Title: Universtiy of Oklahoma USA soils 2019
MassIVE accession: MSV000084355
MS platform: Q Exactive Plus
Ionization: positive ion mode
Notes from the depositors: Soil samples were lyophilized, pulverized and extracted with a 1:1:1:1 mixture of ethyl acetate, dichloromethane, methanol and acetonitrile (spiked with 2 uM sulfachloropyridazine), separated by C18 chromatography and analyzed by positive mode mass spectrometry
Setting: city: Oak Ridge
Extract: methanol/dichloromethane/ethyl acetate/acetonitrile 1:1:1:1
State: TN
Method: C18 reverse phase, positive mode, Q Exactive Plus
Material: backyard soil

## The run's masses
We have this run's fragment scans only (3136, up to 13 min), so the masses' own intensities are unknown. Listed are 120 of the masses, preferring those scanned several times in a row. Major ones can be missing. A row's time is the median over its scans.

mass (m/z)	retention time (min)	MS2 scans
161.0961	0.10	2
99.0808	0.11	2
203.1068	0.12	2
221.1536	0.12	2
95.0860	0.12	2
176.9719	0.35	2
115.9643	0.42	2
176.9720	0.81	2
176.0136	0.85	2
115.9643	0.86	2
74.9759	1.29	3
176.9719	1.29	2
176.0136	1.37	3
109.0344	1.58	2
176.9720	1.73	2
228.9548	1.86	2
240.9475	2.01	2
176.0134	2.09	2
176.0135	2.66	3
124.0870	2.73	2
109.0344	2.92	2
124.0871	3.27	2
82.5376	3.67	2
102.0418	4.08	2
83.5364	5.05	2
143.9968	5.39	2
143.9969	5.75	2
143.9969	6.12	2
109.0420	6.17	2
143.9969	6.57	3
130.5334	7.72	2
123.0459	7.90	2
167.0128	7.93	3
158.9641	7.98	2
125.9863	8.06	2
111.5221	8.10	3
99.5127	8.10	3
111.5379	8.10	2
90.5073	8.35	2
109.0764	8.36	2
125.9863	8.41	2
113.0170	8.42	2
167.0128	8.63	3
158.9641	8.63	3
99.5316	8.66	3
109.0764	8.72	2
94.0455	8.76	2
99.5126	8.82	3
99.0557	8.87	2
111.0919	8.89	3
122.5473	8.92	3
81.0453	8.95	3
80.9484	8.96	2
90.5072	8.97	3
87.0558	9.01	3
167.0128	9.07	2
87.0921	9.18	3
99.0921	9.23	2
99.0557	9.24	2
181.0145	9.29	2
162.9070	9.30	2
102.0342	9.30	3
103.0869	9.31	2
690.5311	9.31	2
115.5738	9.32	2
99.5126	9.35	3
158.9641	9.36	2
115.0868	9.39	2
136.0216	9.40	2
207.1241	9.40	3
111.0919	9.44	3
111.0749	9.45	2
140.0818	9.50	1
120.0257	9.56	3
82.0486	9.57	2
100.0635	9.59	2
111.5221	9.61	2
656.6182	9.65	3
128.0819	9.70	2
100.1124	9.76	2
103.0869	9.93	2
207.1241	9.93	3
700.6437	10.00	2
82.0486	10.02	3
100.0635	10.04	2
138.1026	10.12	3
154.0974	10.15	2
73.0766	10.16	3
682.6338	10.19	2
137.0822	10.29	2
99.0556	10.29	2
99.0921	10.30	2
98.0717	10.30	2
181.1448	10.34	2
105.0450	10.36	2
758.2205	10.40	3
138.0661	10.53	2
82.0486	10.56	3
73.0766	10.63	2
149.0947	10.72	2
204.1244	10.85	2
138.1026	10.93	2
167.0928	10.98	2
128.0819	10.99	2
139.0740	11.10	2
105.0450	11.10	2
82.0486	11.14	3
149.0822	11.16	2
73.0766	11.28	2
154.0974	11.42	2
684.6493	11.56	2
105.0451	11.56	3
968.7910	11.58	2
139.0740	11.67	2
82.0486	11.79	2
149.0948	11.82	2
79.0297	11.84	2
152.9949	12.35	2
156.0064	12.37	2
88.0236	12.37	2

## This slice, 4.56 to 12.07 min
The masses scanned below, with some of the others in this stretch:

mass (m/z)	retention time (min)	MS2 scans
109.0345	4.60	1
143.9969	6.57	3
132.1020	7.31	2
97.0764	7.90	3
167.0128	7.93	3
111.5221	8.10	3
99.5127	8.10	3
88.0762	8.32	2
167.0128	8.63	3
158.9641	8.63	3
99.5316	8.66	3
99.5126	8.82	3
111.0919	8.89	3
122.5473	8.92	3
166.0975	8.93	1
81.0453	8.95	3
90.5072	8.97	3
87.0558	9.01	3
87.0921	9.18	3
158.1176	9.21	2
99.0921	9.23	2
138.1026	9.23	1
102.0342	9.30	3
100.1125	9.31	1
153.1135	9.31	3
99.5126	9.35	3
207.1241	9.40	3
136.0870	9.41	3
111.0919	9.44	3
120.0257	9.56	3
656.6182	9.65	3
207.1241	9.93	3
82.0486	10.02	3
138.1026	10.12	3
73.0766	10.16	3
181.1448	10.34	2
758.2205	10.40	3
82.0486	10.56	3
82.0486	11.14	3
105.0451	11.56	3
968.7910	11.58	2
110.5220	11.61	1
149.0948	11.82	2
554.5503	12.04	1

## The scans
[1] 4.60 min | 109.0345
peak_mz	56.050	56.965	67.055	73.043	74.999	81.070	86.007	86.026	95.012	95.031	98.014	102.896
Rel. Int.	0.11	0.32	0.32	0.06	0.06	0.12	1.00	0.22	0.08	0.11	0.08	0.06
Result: Unknown.

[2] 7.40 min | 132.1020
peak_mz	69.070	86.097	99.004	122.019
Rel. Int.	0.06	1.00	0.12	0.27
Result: C6H14NO2+; most likely C6H13NO2 as [M+H]+. No structure assigned. Likely class: Carboxylic acids and derivatives.
Structure candidates for C6H13NO2 [M+H]+, most likely first: Leucine, CC(C)CC(N)C(=O)O 0.30; Isoleucine, CCC(C)C(N)C(=O)O 0.13; Norleucine, CCCCC(N)C(=O)O 0.03; not listed 0.54
Peaks: 69.070 C5H9+ (loss of CH5NO2); 86.097 C5H12N+ (loss of CH2O2)

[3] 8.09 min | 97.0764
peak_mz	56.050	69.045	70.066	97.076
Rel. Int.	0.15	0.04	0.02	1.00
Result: The ion is C5H9N2+. Likely class: Azoles.
Peaks: 56.050 C3H6N+ (loss of C2H3N); 69.045 C3H5N2+ (loss of C2H4); 70.066 C4H8N+ (loss of HCN); 97.076 C5H9N2+ precursor

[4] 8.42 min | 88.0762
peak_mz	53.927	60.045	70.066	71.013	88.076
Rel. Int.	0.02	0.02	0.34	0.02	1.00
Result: C4H10NO+; most likely C4H9NO as [M+H]+. No structure assigned.
Structure candidates for C4H9NO [M+H]+, most likely first: 2-(1-Aziridinyl)ethanol, OCCN1CC1 0.32; pyrrolidin-3-ol, OC1CCNC1 0.06; 3-aminobutan-2-one, CC(=O)C(C)N 0.05; not listed 0.57
Peaks: 60.045 C2H6NO+ (loss of C2H4); 70.066 C4H8N+ (loss of H2O); 88.076 C4H10NO+ precursor

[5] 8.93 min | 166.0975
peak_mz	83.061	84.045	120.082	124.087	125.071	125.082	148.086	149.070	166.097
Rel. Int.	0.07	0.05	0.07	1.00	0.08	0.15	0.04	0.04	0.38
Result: C8H12N3O+; most likely C8H11N3O as [M+H]+. No structure assigned.
Structure candidates for C8H11N3O [M+H]+, most likely first: N-(2,5-dimethylpyrimidin-4-yl)acetamide, CC(=O)Nc1nc(C)ncc1C (in silico) 0.09; CC(=O)Nc1cnc(C)nc1C (in silico) 0.04; CC(=O)Nc1nc(C)cnc1C (in silico) 0.04; not listed 0.83
Peaks: 83.061 C4H7N2+ (loss of C4H5NO); 84.045 C4H6NO+ (loss of C4H6N2); 124.087 C6H10N3+ (loss of C2H2O); 125.071 C6H9N2O+ (loss of C2H3N); 148.086 C8H10N3+ (loss of H2O); 149.070 C8H9N2O+ (loss of NH3); 166.097 C8H12N3O+ precursor

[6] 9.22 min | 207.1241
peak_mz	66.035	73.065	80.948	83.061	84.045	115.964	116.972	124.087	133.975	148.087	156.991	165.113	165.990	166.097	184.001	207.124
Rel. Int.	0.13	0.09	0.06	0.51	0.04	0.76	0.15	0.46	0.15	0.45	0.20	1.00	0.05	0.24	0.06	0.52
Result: The ion is C10H15N4O+.
Peaks: 66.035 C4H4N+; 73.065 C4H9O+; 83.061 C4H7N2+; 84.045 C4H6NO+; 124.087 C6H10N3+ (loss of C4H5NO); 148.087 C8H10N3+ (loss of C2H5NO); 165.113 C8H13N4+ (loss of C2H2O); 166.097 C8H12N3O+ (loss of C2H3N); 207.124 C10H15N4O+ precursor

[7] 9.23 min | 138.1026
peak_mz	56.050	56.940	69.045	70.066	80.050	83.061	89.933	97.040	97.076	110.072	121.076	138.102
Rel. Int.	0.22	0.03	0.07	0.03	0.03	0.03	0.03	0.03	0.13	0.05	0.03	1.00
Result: The ion is C7H12N3+.
Peaks: 56.050 C3H6N+ (loss of C4H6N2); 69.045 C3H5N2+ (loss of C4H7N); 70.066 C4H8N+ (loss of C3H4N2); 80.050 C5H6N+ (loss of C2H6N2); 83.061 C4H7N2+ (loss of C3H5N); 97.076 C5H9N2+ (loss of C2H3N); 110.072 C5H8N3+ (loss of C2H4); 121.076 C7H9N2+ (loss of NH3); 138.102 C7H12N3+ precursor

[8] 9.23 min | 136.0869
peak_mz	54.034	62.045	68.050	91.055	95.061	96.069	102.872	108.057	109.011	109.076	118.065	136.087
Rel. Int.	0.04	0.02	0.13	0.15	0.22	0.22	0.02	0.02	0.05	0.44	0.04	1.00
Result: The ion is C7H10N3+.
Peaks: 54.034 C3H4N+ (loss of C4H6N2); 68.050 C4H6N+ (loss of C3H4N2); 95.061 C5H7N2+ (loss of C2H3N); 108.057 C5H6N3+ (loss of C2H4); 109.076 C6H9N2+ (loss of HCN); 136.087 C7H10N3+ precursor

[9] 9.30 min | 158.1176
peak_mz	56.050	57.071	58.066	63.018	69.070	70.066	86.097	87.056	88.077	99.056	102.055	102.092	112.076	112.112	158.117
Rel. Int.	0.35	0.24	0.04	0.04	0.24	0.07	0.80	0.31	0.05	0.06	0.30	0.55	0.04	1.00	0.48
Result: C8H16NO2+; most likely C8H15NO2 as [M+H]+. No structure assigned.
Peaks: 56.050 C3H6N+; 57.071 C4H9+; 58.066 C3H8N+; 69.070 C5H9+ (loss of C3H7NO2); 70.066 C4H8N+ (loss of C4H8O2); 86.097 C5H12N+ (loss of C3H4O2); 88.077 C4H10NO+ (loss of C4H6O); 102.055 C4H8NO2+ (loss of C4H8); 102.092 C5H12NO+ (loss of C3H4O); 112.076 C6H10NO+ (loss of C2H6O); 112.112 C7H14N+ (loss of CH2O2); 158.117 C8H16NO2+ precursor

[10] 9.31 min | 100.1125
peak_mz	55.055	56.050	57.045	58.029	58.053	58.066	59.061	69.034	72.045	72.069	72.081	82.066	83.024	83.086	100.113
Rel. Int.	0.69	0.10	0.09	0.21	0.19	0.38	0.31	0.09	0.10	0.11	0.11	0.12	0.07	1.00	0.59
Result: C6H14N+; most likely C6H13N as [M+H]+. No structure assigned.
Peaks: 55.055 C4H7+ (loss of C2H7N); 56.050 C3H6N+ (loss of C3H8); 58.066 C3H8N+ (loss of C3H6); 72.081 C4H10N+ (loss of C2H4); 83.086 C6H11+ (loss of NH3); 100.113 C6H14N+ precursor

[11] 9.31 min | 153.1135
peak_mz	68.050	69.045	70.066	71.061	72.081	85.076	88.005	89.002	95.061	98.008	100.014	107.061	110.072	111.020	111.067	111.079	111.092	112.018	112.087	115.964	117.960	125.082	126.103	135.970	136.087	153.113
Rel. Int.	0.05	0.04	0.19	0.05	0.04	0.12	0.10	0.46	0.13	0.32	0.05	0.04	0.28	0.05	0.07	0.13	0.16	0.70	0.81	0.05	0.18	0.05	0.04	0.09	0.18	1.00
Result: The ion is C7H13N4+.
Peaks: 68.050 C4H6N+ (loss of C3H7N3); 69.045 C3H5N2+ (loss of C4H8N2); 70.066 C4H8N+ (loss of C3H5N3); 71.061 C3H7N2+ (loss of C4H6N2); 72.081 C4H10N+ (loss of C3H3N3); 85.076 C4H9N2+ (loss of C3H4N2); 95.061 C5H7N2+ (loss of C2H6N2); 107.061 C6H7N2+ (loss of CH6N2); 110.072 C5H8N3+ (loss of C2H5N); 111.067 C4H7N4+ (loss of C3H6); 111.092 C6H11N2+ (loss of CH2N2); 112.087 C5H10N3+ (loss of C2H3N); 125.082 C5H9N4+ (loss of C2H4); 126.103 C6H12N3+ (loss of HCN); 136.087 C7H10N3+ (loss of NH3); 153.113 C7H13N4+ precursor

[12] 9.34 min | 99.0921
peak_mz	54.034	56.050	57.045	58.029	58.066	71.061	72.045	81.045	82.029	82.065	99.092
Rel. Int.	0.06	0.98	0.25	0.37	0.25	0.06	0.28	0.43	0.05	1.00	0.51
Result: The ion is C5H11N2+.
Peaks: 54.034 C3H4N+ (loss of C2H7N); 56.050 C3H6N+ (loss of C2H5N); 57.045 C2H5N2+ (loss of C3H6); 58.066 C3H8N+ (loss of C2H3N); 71.061 C3H7N2+ (loss of C2H4); 82.065 C5H8N+ (loss of NH3); 99.092 C5H11N2+ precursor

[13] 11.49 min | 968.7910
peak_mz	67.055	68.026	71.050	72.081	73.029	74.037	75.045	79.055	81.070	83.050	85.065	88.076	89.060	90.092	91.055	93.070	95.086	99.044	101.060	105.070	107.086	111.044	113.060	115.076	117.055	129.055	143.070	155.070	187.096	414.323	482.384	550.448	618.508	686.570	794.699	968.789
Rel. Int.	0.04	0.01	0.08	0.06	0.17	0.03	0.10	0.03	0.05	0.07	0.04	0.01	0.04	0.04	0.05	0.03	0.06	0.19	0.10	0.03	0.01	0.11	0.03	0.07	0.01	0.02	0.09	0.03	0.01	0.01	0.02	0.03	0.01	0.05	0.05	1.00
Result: Low-mass fragments fit 155.070 C8H11O3+, 143.070 C7H11O3+, 129.055 C6H9O3+, 117.055 C5H9O3+, 115.076 C6H11O2+, 113.060 C6H9O2+, 111.044 C6H7O2+, 107.086 C8H11+, 105.070 C8H9+, 101.060 C5H9O2+, 99.044 C5H7O2+, 95.086 C7H11+, 93.070 C7H9+, 91.055 C7H7+, 90.092 C4H12NO+, 89.060 C4H9O2+, 88.076 C4H10NO+, 85.065 C5H9O+, 83.050 C5H7O+, 81.070 C6H9+, 79.055 C6H7+, 75.045 C3H7O2+, 73.029 C3H5O2+, 72.081 C4H10N+, 71.050 C4H7O+, 67.055 C5H7+.

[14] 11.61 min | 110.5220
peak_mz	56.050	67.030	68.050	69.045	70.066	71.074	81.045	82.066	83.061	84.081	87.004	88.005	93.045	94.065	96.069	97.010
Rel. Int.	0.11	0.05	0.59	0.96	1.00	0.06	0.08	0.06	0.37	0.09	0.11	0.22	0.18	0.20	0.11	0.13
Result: Not annotated.

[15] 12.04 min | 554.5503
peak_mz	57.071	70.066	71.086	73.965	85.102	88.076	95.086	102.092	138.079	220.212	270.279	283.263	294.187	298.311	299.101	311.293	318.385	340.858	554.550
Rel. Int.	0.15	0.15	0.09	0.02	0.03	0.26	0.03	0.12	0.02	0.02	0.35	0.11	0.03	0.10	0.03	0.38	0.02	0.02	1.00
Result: The ion is C35H72NO3+.
Peaks: 57.071 C4H9+; 71.086 C5H11+; 85.102 C6H13+; 95.086 C7H11+; 283.263 C18H35O2+; 298.311 C19H40NO+; 554.550 C35H72NO3+ precursor

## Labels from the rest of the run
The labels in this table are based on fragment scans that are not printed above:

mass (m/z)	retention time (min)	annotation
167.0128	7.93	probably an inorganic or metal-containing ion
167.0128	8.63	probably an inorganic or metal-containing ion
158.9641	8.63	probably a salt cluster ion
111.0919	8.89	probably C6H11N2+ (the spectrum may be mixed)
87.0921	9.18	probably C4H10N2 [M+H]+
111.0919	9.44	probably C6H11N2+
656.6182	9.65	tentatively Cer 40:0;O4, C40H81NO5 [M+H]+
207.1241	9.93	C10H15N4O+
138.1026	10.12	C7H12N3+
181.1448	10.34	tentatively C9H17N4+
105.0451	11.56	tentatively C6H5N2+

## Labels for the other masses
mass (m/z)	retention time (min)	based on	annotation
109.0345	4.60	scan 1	unknown
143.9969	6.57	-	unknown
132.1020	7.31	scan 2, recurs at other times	probably C6H13NO2 [M+H]+ (perhaps background, or a peak's tail)
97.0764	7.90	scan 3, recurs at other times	C5H9N2+ (perhaps background, or a peak's tail)
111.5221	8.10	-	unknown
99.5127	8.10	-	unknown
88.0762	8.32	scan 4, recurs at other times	probably C4H9NO [M+H]+ (perhaps background, or a peak's tail)
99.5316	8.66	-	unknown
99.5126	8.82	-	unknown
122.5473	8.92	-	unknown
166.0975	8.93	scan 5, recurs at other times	probably C8H11N3O [M+H]+ (perhaps background, or a peak's tail)
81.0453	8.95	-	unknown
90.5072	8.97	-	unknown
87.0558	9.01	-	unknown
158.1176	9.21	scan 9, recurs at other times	probably C8H15NO2 [M+H]+ (perhaps background, or a peak's tail)
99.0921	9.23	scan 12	C5H11N2+
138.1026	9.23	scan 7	C7H12N3+
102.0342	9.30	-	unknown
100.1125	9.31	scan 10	probably C6H13N [M+H]+
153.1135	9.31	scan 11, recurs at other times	C7H13N4+ (perhaps background, or a peak's tail)
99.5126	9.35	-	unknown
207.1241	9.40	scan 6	C10H15N4O+
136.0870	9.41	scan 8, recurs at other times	C7H10N3+ (perhaps background, or a peak's tail)
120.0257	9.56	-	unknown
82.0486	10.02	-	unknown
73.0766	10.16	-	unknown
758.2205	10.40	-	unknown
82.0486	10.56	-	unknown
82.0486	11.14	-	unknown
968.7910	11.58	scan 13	unknown
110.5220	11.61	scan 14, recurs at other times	unknown (perhaps background, or a peak's tail)
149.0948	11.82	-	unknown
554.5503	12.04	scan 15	C35H72NO3+